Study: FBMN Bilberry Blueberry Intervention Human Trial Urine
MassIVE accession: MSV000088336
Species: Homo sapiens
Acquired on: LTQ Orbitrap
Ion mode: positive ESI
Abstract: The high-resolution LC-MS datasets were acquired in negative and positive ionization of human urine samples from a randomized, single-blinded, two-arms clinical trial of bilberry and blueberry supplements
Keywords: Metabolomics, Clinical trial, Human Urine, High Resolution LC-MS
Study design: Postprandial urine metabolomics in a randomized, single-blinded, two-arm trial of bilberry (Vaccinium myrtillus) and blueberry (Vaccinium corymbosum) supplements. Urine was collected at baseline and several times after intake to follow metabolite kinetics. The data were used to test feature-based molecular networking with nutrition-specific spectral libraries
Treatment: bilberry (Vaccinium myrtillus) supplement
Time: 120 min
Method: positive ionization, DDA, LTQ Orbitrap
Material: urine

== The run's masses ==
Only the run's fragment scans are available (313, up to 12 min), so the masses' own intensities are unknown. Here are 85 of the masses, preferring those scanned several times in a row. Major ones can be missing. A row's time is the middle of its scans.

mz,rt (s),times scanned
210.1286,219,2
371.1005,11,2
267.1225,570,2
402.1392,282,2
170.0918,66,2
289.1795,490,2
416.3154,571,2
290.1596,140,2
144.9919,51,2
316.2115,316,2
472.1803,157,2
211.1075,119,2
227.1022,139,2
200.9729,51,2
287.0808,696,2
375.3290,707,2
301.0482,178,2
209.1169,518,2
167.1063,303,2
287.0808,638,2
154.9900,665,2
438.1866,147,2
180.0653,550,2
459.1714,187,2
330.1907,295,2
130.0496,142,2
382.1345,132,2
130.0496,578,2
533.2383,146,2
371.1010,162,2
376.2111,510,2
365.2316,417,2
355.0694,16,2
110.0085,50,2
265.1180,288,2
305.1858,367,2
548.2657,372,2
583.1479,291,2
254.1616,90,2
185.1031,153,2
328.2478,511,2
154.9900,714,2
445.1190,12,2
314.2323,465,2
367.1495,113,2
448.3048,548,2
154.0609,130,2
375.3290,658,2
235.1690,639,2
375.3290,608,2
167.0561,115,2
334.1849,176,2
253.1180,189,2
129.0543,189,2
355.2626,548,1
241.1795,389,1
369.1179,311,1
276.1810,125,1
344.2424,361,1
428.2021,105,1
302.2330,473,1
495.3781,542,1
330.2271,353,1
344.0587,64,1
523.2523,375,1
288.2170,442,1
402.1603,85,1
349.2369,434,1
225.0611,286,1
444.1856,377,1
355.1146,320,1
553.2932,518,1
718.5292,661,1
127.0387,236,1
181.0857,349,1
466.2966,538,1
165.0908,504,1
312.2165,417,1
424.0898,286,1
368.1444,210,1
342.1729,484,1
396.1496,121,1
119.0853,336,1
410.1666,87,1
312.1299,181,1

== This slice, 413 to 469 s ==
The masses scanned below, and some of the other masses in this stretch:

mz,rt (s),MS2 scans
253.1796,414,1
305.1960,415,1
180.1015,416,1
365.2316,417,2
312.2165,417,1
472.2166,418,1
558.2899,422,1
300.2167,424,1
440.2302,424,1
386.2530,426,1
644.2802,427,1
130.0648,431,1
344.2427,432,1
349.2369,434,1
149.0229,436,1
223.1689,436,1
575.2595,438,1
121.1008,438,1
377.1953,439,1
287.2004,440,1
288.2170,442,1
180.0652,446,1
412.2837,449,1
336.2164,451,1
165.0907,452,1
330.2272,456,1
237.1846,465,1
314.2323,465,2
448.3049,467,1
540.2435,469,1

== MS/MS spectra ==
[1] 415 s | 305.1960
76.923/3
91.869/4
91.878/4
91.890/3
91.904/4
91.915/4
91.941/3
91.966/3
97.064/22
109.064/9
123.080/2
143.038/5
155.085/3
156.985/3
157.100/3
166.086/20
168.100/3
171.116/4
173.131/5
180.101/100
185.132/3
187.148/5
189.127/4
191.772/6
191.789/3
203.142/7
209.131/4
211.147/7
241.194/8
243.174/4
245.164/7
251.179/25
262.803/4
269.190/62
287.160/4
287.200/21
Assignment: Unknown.

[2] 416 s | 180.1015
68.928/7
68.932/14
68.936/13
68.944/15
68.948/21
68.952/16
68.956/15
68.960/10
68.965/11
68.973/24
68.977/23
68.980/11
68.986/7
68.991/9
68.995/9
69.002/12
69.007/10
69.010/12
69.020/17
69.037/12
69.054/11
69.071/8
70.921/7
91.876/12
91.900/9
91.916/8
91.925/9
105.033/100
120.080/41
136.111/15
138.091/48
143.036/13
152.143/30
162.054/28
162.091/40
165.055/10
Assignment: Ion C10H14NO2+, likely [M+H]+ of C10H13NO2; structure open. Some main peaks are unassigned, so the spectrum may be mixed.

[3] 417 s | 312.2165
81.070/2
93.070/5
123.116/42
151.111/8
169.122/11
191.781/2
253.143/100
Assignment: The ion is C17H30NO4+. Confidence 0.93.
Annotated peaks: 93.070 C7H9+; 123.116 C9H15+; 151.111 C10H15O+; 169.122 C10H17O2+; 253.143 C14H21O4+ (loss of C3H9N)

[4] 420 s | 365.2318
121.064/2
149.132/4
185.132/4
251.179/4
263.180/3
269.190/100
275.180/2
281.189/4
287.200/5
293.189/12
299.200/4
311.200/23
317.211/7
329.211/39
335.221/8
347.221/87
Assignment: The ion is C21H33O5+. Confidence 1.00. Class: Steroids and steroid derivatives.
Annotated peaks: 149.132 C11H17+; 185.132 C14H17+; 251.179 C19H23+; 269.190 C19H25O+; 287.200 C19H27O2+ (loss of C2H6O3); 293.189 C21H25O+; 311.200 C21H27O2+ (loss of 3 H2O); 317.211 C20H29O3+ (loss of CH4O2); 329.211 C21H29O3+ (loss of 2 H2O); 335.221 C20H31O4+ (loss of CH2O); 347.221 C21H31O4+ (loss of H2O)

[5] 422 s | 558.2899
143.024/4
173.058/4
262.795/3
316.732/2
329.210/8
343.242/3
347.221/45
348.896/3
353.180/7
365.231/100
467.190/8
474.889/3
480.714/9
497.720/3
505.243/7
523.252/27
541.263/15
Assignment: Ion C27H44NO11+, likely [M+NH4]+ of C27H40O11; structure open. Confidence 0.91.
Annotated peaks: 329.210 C21H29O3+; 347.221 C21H31O4+; 353.180 C15H29O9+; 365.231 C21H33O5+; 505.243 C27H37O9+ (loss of 2 H2O + NH3); 523.252 C27H39O10+ (loss of H2O + NH3); 541.263 C27H41O11+ (loss of NH3)
Ranked candidates for C27H40O11 [M+NH4]+: CC12CCC(O)CC1CCC1C2C(=O)CC2(C)C1CCC2(O)C(=O)COC1OC(C(=O)O)C(O)C(O)C1O, p=5%; CC12CCC(OC3OC(C(=O)O)C(O)C(O)C3O)CC1CCC1C2C(=O)CC2(C)C1CCC2(O)C(=O)CO, p=5%; none of these, p=90%

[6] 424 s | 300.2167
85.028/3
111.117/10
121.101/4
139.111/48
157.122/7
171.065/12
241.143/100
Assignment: The ion is C16H30NO4+. Confidence 0.99. Class: Fatty Acyls.
Annotated peaks: 111.117 C8H15+; 121.101 C9H13+; 139.111 C9H15O+; 157.122 C9H17O2+; 171.065 C8H11O4+; 241.143 C13H21O4+ (loss of C3H9N)

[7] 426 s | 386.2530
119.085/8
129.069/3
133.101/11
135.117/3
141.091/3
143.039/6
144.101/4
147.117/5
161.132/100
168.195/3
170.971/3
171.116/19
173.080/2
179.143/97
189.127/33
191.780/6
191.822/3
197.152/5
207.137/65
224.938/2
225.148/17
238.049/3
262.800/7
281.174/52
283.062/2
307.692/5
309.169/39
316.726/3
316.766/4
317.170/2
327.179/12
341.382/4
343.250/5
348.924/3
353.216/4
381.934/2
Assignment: The ion is C20H36NO6+. Confidence 0.99.
Annotated peaks: 119.085 C9H11+; 133.101 C10H13+; 147.117 C11H15+; 161.132 C12H17+; 171.116 C13H15+; 179.143 C12H19O+; 189.127 C13H17O+; 197.152 C12H21O2+; 207.137 C13H19O2+; 225.148 C13H21O3+; 281.174 C16H25O4+; 309.169 C17H25O5+; 327.179 C17H27O6+ (loss of C3H9N)

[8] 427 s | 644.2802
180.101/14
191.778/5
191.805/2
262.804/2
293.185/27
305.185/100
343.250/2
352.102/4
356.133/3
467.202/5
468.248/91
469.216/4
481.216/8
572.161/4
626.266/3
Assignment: Formula candidates: C32H42N3O11+, score 0.35. Neutral losses: C6H8O6 to 468.248.

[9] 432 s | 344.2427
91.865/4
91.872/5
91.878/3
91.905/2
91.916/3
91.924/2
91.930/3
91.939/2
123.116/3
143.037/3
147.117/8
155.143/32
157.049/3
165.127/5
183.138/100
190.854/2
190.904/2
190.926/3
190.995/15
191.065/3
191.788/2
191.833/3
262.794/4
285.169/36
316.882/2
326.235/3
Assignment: The ion is C18H34NO5+. Confidence 0.99. Class: Fatty Acyls.
Annotated peaks: 147.117 C11H15+; 155.143 C10H19O+; 165.127 C11H17O+; 183.138 C11H19O2+; 285.169 C15H25O5+ (loss of C3H9N)

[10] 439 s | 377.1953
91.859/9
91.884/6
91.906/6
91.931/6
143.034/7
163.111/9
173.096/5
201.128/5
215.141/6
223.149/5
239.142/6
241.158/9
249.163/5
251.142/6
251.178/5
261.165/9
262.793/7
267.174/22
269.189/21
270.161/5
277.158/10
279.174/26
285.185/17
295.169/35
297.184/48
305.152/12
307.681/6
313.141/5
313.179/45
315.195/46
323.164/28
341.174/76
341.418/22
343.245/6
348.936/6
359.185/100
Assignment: Ion C21H29O6+, likely [M+H]+ of C21H28O6; structure open. Confidence 0.92. Class: Steroids and steroid derivatives.
Annotated peaks: 143.034 C6H7O4+; 163.111 C11H15O+; 173.096 C12H13O+; 201.128 C14H17O+; 239.142 C17H19O+; 241.158 C17H21O+; 249.163 C19H21+; 251.142 C18H19O+; 251.178 C19H23+; 267.174 C19H23O+; 269.189 C19H25O+; 277.158 C20H21O+; 279.174 C20H23O+; 285.185 C19H25O2+ (loss of C2H4O4); 295.169 C20H23O2+; 297.184 C20H25O2+ (loss of CH4O4); 305.152 C21H21O2+; 313.179 C20H25O3+ (loss of CH2O2 + H2O); 315.195 C20H27O3+ (loss of CH2O3); 323.164 C21H23O3+ (loss of 3 H2O); 341.174 C21H25O4+ (loss of 2 H2O); 359.185 C21H27O5+ (loss of H2O)
Ranked candidates for C21H28O6 [M+H]+: CC12CCC(=O)C=C1CCC1C2C(O)CC2(C)C1CCC2(O)C(=O)C(=O)O (in silico), p=11%; none of these, p=89%

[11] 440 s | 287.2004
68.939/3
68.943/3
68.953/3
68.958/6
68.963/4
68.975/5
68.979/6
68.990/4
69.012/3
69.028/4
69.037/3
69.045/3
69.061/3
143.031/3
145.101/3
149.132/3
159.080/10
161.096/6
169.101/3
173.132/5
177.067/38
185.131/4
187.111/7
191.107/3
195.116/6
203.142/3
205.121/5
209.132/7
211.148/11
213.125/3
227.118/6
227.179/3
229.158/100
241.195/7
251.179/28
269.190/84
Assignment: Ion C19H27O2+, likely [M+H]+ of C19H26O2; structure open. Confidence 0.90.
Annotated peaks: 159.080 C11H11O+; 161.096 C11H13O+; 173.132 C13H17+; 187.111 C13H15O+; 205.121 C13H17O2+ (loss of C6H10); 209.132 C16H17+; 211.148 C16H19+ (loss of C3H8O2); 229.158 C16H21O+ (loss of C3H6O); 241.195 C18H25+ (loss of CH2O2); 251.179 C19H23+ (loss of 2 H2O); 269.190 C19H25O+ (loss of H2O)

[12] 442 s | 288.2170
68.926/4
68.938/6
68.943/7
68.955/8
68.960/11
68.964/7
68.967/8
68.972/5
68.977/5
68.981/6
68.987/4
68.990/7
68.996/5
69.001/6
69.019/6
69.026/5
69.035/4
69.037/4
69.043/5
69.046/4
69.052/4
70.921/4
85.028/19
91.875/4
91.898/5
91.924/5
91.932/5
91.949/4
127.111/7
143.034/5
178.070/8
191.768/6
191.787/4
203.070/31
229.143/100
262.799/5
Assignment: The ion is C15H30NO4+. Confidence 1.00. Class: Fatty Acyls.
Annotated peaks: 68.996 C3HO2+; 85.028 C4H5O2+; 127.111 C8H15O+; 143.034 C6H7O4+; 229.143 C12H21O4+ (loss of C3H9N)

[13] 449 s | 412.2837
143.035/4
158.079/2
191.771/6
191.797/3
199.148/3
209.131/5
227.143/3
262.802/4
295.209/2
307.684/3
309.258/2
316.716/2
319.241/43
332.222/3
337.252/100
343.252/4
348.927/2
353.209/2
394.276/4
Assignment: The ion is C26H38NO3+. Confidence 0.99.
Annotated peaks: 209.131 C16H17+; 319.241 C24H31+ (loss of C2H7NO3); 337.252 C24H33O+ (loss of C2H5NO2)

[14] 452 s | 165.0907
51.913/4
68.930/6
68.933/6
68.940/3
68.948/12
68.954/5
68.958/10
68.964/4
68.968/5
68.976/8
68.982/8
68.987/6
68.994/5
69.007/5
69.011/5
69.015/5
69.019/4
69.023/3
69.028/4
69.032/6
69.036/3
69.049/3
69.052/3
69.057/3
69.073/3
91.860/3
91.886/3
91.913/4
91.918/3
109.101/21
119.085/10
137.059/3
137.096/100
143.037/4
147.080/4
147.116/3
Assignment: The ion is C10H13O2+. Confidence 1.00.
Annotated peaks: 109.101 C8H13+ (loss of C2O2); 119.085 C9H11+ (loss of CH2O2); 137.096 C9H13O+ (loss of CO); 147.080 C10H11O+ (loss of H2O)

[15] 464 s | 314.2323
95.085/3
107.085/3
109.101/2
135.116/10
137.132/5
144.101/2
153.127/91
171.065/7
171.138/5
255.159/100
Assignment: The ion is C17H32NO4+. Confidence 1.00. Class: Fatty Acyls.
Annotated peaks: 135.116 C10H15+; 137.132 C10H17+; 153.127 C10H17O+; 171.065 C8H11O4+; 171.138 C10H19O2+; 255.159 C14H23O4+ (loss of C3H9N)

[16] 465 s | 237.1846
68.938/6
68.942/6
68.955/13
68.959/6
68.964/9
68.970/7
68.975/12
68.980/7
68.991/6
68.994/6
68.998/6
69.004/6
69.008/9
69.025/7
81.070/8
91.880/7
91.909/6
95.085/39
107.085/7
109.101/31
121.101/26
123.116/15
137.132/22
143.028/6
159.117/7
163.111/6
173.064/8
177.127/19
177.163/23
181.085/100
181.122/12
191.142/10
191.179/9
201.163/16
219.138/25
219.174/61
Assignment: The ion is C15H25O2+. Confidence 0.99.
Annotated peaks: 68.998 C3HO2+; 81.070 C6H9+; 95.085 C7H11+; 107.085 C8H11+; 109.101 C8H13+; 121.101 C9H13+; 123.116 C9H15+; 137.132 C10H17+; 159.117 C12H15+; 163.111 C11H15O+ (loss of C4H10O); 177.127 C12H17O+ (loss of C3H8O); 177.163 C13H21+ (loss of C2H4O2); 181.122 C11H17O2+ (loss of C4H8); 191.142 C13H19O+ (loss of C2H6O); 191.179 C14H23+ (loss of CH2O2); 201.163 C15H21+ (loss of 2 H2O); 219.174 C15H23O+ (loss of H2O)

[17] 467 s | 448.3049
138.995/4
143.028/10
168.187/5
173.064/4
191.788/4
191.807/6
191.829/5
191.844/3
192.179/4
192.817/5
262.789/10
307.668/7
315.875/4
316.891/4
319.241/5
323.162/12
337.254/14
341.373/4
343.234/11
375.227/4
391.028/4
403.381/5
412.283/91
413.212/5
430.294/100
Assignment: Ion C26H42NO5+, likely [M+H]+ of C26H41NO5; structure open. Confidence 0.81. Class: Steroids and steroid derivatives.
Annotated peaks: 319.241 C24H31+; 412.283 C26H38NO3+ (loss of 2 H2O); 430.294 C26H40NO4+ (loss of H2O)

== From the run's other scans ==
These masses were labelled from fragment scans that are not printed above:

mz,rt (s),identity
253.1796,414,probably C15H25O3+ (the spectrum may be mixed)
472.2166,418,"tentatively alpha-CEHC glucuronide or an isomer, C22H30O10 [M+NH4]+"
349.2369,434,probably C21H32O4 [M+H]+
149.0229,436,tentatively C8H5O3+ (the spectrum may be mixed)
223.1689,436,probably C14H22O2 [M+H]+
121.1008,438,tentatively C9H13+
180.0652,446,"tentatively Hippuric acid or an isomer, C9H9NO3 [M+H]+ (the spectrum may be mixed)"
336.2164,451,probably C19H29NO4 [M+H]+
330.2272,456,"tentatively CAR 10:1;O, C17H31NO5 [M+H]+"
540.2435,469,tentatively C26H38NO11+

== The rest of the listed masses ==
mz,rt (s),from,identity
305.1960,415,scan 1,unlabelled
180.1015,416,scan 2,probably C10H13NO2 [M+H]+ (the spectrum may be mixed)
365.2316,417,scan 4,C21H33O5+
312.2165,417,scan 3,C17H30NO4+
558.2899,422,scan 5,probably C27H40O11 [M+NH4]+
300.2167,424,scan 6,C16H30NO4+
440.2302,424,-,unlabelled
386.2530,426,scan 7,C20H36NO6+
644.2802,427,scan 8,unlabelled
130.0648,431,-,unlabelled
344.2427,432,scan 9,C18H34NO5+
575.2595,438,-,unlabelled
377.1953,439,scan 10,probably C21H28O6 [M+H]+
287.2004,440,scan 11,probably C19H26O2 [M+H]+
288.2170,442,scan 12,C15H30NO4+
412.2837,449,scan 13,C26H38NO3+
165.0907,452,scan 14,C10H13O2+
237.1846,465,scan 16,C15H25O2+
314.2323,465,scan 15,C17H32NO4+
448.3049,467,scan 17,probably C26H41NO5 [M+H]+